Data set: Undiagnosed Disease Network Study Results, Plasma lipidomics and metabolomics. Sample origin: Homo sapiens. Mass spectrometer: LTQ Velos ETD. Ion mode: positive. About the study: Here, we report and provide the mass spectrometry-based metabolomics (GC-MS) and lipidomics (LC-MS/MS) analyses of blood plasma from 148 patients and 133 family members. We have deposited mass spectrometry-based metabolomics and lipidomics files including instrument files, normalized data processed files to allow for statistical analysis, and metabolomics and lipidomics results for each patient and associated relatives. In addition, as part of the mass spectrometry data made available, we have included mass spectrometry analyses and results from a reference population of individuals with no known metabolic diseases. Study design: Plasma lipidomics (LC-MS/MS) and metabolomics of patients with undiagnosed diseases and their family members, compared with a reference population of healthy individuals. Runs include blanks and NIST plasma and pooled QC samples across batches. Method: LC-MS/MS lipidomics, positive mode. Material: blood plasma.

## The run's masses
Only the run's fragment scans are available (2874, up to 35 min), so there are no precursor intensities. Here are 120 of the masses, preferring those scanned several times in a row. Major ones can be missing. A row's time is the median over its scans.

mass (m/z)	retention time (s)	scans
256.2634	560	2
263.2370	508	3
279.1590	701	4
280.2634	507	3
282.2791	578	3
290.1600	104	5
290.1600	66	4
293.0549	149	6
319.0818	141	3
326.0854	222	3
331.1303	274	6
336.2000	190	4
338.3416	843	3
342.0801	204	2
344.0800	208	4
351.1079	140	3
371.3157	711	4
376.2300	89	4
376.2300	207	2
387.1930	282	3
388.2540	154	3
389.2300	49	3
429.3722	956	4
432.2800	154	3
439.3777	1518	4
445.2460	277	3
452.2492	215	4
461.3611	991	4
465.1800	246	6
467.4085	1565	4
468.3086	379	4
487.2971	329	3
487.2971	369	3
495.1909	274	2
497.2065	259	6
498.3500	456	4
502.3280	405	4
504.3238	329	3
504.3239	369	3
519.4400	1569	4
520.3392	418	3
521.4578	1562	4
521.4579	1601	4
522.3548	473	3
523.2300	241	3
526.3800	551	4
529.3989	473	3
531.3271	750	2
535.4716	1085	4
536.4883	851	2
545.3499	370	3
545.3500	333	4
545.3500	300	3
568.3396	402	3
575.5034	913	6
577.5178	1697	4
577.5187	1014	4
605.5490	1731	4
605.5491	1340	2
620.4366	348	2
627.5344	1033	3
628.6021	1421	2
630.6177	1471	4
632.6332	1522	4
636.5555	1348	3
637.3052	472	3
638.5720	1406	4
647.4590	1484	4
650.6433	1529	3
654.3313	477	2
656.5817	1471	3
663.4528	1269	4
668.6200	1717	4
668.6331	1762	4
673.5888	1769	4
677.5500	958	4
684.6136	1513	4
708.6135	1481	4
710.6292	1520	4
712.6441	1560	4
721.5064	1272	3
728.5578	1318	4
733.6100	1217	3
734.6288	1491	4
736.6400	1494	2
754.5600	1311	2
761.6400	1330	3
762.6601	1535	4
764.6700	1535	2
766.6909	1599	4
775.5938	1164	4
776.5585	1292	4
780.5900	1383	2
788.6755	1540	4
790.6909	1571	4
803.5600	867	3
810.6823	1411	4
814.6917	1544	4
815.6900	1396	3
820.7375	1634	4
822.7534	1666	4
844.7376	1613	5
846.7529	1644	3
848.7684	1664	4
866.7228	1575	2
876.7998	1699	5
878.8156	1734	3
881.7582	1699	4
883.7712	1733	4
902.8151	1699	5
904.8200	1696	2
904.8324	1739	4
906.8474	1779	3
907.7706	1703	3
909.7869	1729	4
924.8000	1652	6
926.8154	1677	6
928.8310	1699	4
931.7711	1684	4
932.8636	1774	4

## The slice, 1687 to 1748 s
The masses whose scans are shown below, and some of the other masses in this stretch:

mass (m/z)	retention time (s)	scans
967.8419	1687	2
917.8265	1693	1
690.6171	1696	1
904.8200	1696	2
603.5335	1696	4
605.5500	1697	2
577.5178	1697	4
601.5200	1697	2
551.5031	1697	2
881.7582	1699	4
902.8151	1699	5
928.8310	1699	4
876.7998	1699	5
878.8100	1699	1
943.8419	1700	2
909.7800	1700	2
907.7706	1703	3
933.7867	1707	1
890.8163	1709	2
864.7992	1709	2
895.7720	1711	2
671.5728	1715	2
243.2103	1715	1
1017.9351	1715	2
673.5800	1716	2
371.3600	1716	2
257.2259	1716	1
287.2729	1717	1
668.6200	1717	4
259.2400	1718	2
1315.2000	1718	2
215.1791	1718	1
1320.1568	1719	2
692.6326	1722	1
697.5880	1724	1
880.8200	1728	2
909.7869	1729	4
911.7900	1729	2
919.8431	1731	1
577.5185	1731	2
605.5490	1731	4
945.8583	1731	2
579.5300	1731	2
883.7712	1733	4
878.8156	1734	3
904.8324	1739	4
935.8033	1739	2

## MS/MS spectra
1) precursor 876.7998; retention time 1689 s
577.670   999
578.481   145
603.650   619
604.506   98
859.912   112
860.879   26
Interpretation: Tentative composition C55H106NO6+.

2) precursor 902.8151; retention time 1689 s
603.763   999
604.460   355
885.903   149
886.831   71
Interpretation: Composition C57H108NO6+; not identified further.

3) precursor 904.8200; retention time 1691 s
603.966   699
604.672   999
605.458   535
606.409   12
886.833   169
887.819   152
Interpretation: Tentative composition C57H108NO6+. The selected precursor is its M+2 isotope peak.

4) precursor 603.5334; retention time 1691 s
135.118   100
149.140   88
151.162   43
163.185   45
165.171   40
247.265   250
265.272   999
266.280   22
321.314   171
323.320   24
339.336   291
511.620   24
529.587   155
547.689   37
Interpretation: Tentative composition C39H71O4+. A better scan would help confirm this. Much of the strong signal is not assigned to this ion.

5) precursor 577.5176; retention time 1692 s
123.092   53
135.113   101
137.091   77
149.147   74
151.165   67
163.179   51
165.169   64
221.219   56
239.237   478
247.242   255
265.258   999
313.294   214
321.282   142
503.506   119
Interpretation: By mass alone: 135.113 C5H15N2O2+, 123.092 C7H11N2+.

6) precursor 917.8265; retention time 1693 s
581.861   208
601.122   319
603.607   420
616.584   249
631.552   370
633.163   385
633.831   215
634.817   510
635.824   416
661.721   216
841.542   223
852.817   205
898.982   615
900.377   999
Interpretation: Tentative composition C57H109N2O6+. A better scan would help confirm this.

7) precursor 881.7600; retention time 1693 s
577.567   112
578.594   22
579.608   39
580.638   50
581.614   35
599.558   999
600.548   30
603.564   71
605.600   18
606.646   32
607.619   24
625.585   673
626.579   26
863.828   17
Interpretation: Composition C55H102NaO6+; not identified further. A better scan would help confirm this.

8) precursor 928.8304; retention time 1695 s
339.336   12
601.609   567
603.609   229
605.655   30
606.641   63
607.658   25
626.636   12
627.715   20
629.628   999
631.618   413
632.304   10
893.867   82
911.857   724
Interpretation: Composition C59H110NO6+; not identified further. A better scan would help confirm this.

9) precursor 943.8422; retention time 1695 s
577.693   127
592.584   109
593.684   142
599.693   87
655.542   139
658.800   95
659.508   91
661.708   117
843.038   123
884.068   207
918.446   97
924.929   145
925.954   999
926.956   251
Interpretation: Tentative composition C59H111N2O6+. Another ion of the same compound would help confirm this.

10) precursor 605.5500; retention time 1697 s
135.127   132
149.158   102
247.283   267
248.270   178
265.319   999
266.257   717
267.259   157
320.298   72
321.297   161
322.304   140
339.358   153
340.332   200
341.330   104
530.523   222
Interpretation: Tentative composition C39H73O4+.

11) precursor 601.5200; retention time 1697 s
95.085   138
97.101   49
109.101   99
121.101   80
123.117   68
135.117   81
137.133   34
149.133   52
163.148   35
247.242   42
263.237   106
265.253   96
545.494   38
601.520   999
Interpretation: C39H69O4+; most likely C39H70O5 as [M+H-H2O]+. No structure assigned.
Peak assignments:
  601.520 = C39H69O4+ (precursor)
  545.494 = C36H65O3+ (C3H4O lost)
  265.253 = C18H33O+
  263.237 = C18H31O+
  247.242 = C18H31+
  163.148 = C12H19+
  149.133 = C11H17+
  137.133 = C10H17+
  135.117 = C10H15+
  123.117 = C9H15+
  121.101 = C9H13+
  109.101 = C8H13+
  97.101 = C7H13+
  95.085 = C7H11+

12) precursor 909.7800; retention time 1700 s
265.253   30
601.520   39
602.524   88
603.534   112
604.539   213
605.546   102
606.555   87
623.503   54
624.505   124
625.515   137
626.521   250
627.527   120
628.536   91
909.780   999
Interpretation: Tentative composition C57H104NaO6+. The selected precursor is its M+2 isotope peak.

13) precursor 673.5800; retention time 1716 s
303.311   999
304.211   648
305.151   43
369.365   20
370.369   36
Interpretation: Tentative composition C45H76NaO2+. The selected precursor is its M+2 isotope peak.

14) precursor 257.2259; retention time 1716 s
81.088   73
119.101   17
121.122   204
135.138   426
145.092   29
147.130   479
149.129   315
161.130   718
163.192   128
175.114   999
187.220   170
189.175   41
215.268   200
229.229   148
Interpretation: Composition C19H29+; not identified further. A better scan would help confirm this. Much of the strong signal is not assigned to this ion.

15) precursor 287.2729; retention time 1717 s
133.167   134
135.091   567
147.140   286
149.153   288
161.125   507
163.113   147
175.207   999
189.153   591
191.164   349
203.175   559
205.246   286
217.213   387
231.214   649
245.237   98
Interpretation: Composition C21H35+; not identified further. A better scan would help confirm this. Much of the strong signal is not assigned to this ion.

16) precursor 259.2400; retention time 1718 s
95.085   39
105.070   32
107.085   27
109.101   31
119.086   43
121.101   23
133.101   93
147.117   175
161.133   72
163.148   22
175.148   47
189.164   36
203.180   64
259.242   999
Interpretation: By mass alone: 163.148 C12H19+, 109.101 C8H13+, 107.085 C8H11+, 105.070 C8H9+, 95.085 C7H11+.

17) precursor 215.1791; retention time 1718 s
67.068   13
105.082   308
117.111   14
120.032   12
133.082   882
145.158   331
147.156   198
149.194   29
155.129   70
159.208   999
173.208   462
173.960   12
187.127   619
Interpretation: Unassigned.

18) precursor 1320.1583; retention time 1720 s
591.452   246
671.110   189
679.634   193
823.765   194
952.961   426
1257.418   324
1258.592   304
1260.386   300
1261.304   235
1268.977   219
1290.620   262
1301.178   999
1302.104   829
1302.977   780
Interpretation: Composition C90H152NaO4+; not identified further. Another ion of the same compound would help confirm this.

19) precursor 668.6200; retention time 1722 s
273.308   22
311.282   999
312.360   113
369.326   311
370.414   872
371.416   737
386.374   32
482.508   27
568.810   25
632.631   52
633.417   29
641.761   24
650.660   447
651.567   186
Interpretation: Tentative composition C41H82NO5+. A better scan would help confirm this.

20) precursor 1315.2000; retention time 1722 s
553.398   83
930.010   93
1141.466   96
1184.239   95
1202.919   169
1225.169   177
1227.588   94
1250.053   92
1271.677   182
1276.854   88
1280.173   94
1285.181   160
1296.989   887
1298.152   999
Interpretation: Composition C90H156NO4+; not identified further. Another ion of the same compound would help confirm this.

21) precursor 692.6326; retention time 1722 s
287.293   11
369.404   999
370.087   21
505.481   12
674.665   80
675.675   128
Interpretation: Tentative composition C47H82NO2+. Much of the strong signal is not assigned to this ion.

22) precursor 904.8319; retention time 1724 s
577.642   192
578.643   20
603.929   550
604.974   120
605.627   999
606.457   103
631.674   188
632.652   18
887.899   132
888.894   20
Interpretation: Composition C57H110NO6+; not identified further. A better scan would help confirm this.

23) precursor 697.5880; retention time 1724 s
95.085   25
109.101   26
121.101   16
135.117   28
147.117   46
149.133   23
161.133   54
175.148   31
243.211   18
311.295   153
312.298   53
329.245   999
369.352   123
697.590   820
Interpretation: C47H78NaO2+; most likely C47H78O2 as [M+Na]+. No structure assigned.
Peak assignments:
  697.590 = C47H78NaO2+ (precursor)
  369.352 = C27H45+
  329.245 = C20H34NaO2+
  311.295 = C20H39O2+
  161.133 = C12H17+
  147.117 = C11H15+

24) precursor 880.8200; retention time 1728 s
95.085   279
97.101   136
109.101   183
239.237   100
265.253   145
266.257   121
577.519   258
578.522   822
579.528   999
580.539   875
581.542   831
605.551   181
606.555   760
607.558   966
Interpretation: Composition C55H108NO6+; not identified further. The selected precursor is its M+2 isotope peak.

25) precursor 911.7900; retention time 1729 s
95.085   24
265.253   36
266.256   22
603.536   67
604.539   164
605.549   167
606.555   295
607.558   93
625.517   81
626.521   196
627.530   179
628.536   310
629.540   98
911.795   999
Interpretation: Tentative composition C57H106NaO6+. The selected precursor is its M+2 isotope peak.

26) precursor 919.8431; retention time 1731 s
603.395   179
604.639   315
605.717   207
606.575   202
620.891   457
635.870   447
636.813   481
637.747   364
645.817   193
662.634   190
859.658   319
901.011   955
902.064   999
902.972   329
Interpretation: Tentative composition C57H111N2O6+. Another ion of the same compound would help confirm this.

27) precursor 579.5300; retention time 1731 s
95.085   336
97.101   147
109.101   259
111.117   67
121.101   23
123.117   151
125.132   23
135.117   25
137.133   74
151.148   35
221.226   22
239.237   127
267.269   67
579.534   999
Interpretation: By mass alone: 151.148 C11H19+, 137.133 C10H17+, 135.117 C10H15+, 125.132 C9H17+, 123.117 C9H15+, 121.101 C9H13+, 111.117 C8H15+, 109.101 C8H13+, 97.101 C7H13+, 95.085 C7H11+.

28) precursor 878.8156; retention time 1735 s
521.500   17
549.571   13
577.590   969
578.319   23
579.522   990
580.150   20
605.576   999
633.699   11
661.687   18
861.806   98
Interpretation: Composition C55H108NO6+; not identified further.
Peak assignments:
  577.590 = C39H77O2+

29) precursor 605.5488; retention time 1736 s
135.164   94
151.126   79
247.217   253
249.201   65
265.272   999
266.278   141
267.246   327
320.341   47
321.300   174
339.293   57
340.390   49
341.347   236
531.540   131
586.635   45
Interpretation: Composition C39H73O4+; not identified further. A better scan would help confirm this.

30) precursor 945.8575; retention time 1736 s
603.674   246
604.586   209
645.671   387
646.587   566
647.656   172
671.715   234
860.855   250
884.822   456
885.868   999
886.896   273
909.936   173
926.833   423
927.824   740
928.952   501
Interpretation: Tentative composition C59H113N2O6+. Another ion of the same compound would help confirm this.

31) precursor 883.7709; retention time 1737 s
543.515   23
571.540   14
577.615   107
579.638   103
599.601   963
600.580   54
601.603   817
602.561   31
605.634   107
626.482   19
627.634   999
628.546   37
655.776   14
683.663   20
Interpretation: Composition C55H104NaO6+; not identified further. A better scan would help confirm this.

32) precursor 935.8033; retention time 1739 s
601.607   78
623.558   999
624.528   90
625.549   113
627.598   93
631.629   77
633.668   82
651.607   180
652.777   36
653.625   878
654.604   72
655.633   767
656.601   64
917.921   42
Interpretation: Tentative composition C59H108NaO6+.
Peak assignments:
  653.625 = C45H81O2+
  623.558 = C37H76NaO5+

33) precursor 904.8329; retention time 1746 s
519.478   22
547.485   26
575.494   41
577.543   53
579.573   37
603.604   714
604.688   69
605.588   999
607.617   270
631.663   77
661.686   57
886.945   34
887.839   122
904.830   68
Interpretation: C57H110NO6+; most likely C57H106O6 as [M+NH4]+. No structure assigned.

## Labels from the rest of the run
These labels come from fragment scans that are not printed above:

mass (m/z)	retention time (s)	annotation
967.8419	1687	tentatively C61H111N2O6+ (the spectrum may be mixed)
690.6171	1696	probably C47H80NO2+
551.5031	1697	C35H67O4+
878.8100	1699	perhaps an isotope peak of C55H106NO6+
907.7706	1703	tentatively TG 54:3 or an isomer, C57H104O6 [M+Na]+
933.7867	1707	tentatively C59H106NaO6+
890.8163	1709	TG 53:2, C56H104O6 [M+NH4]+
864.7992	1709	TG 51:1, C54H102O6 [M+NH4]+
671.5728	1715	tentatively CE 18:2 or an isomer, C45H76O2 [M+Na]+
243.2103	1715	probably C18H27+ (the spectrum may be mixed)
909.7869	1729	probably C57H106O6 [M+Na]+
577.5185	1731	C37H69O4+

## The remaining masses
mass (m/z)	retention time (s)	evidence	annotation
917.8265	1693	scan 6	tentatively C57H109N2O6+
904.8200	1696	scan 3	perhaps an isotope peak of C57H108NO6+
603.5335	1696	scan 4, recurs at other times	tentatively C39H71O4+ (the spectrum may be mixed) (perhaps background, or a peak's tail)
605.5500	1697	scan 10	tentatively C39H73O4+
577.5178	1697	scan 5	unlabelled
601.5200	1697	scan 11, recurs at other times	probably C39H70O5 [M+H-H2O]+ (perhaps background, or a peak's tail)
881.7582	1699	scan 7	probably C55H102NaO6+
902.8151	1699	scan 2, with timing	probably [M+NH4]+ of the molecule that gives 907.7706 (tentatively TG 54:3 or an isomer)
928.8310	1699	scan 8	probably C59H110NO6+
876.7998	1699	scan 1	tentatively C55H106NO6+
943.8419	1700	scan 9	tentatively C59H111N2O6+
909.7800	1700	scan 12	perhaps an isotope peak of C57H104NaO6+
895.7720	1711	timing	probably [M+Na]+ of the molecule that gives 890.8163 (TG 53:2)
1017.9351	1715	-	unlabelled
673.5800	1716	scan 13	perhaps an isotope peak of C45H76NaO2+
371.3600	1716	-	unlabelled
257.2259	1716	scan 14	probably C19H29+ (the spectrum may be mixed)
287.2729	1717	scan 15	probably C21H35+ (the spectrum may be mixed)
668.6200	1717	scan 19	tentatively C41H82NO5+
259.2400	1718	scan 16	unlabelled
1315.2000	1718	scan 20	probably C90H156NO4+
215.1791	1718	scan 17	unlabelled
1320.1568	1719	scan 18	probably C90H152NaO4+
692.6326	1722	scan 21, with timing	probably [M+NH4]+ of the molecule that gives 697.5880 (C47H78O2)
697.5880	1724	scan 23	probably C47H78O2 [M+Na]+
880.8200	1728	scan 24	perhaps an isotope peak of C55H108NO6+
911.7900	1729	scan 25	perhaps an isotope peak of C57H106NaO6+
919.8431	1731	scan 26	tentatively C57H111N2O6+
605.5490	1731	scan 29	probably C39H73O4+
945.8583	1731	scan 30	tentatively C59H113N2O6+
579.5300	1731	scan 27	unlabelled
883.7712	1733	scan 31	probably C55H104NaO6+
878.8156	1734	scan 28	C55H108NO6+
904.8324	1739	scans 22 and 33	probably C57H106O6 [M+NH4]+
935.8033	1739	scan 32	tentatively C59H108NaO6+

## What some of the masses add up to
- At 1703 s, 2 masses probably come from one molecule, tentatively TG 54:3 or an isomer (C57H104O6): 907.7706 [M+Na]+ and 902.8151 [M+NH4]+.
- At 1709 s, 2 masses probably come from one molecule, TG 53:2 (C56H104O6): 890.8163 [M+NH4]+ and 895.7720 [M+Na]+.
- At 1724 s, 2 masses probably come from one molecule, C47H78O2: 697.5880 [M+Na]+ and 692.6326 [M+NH4]+.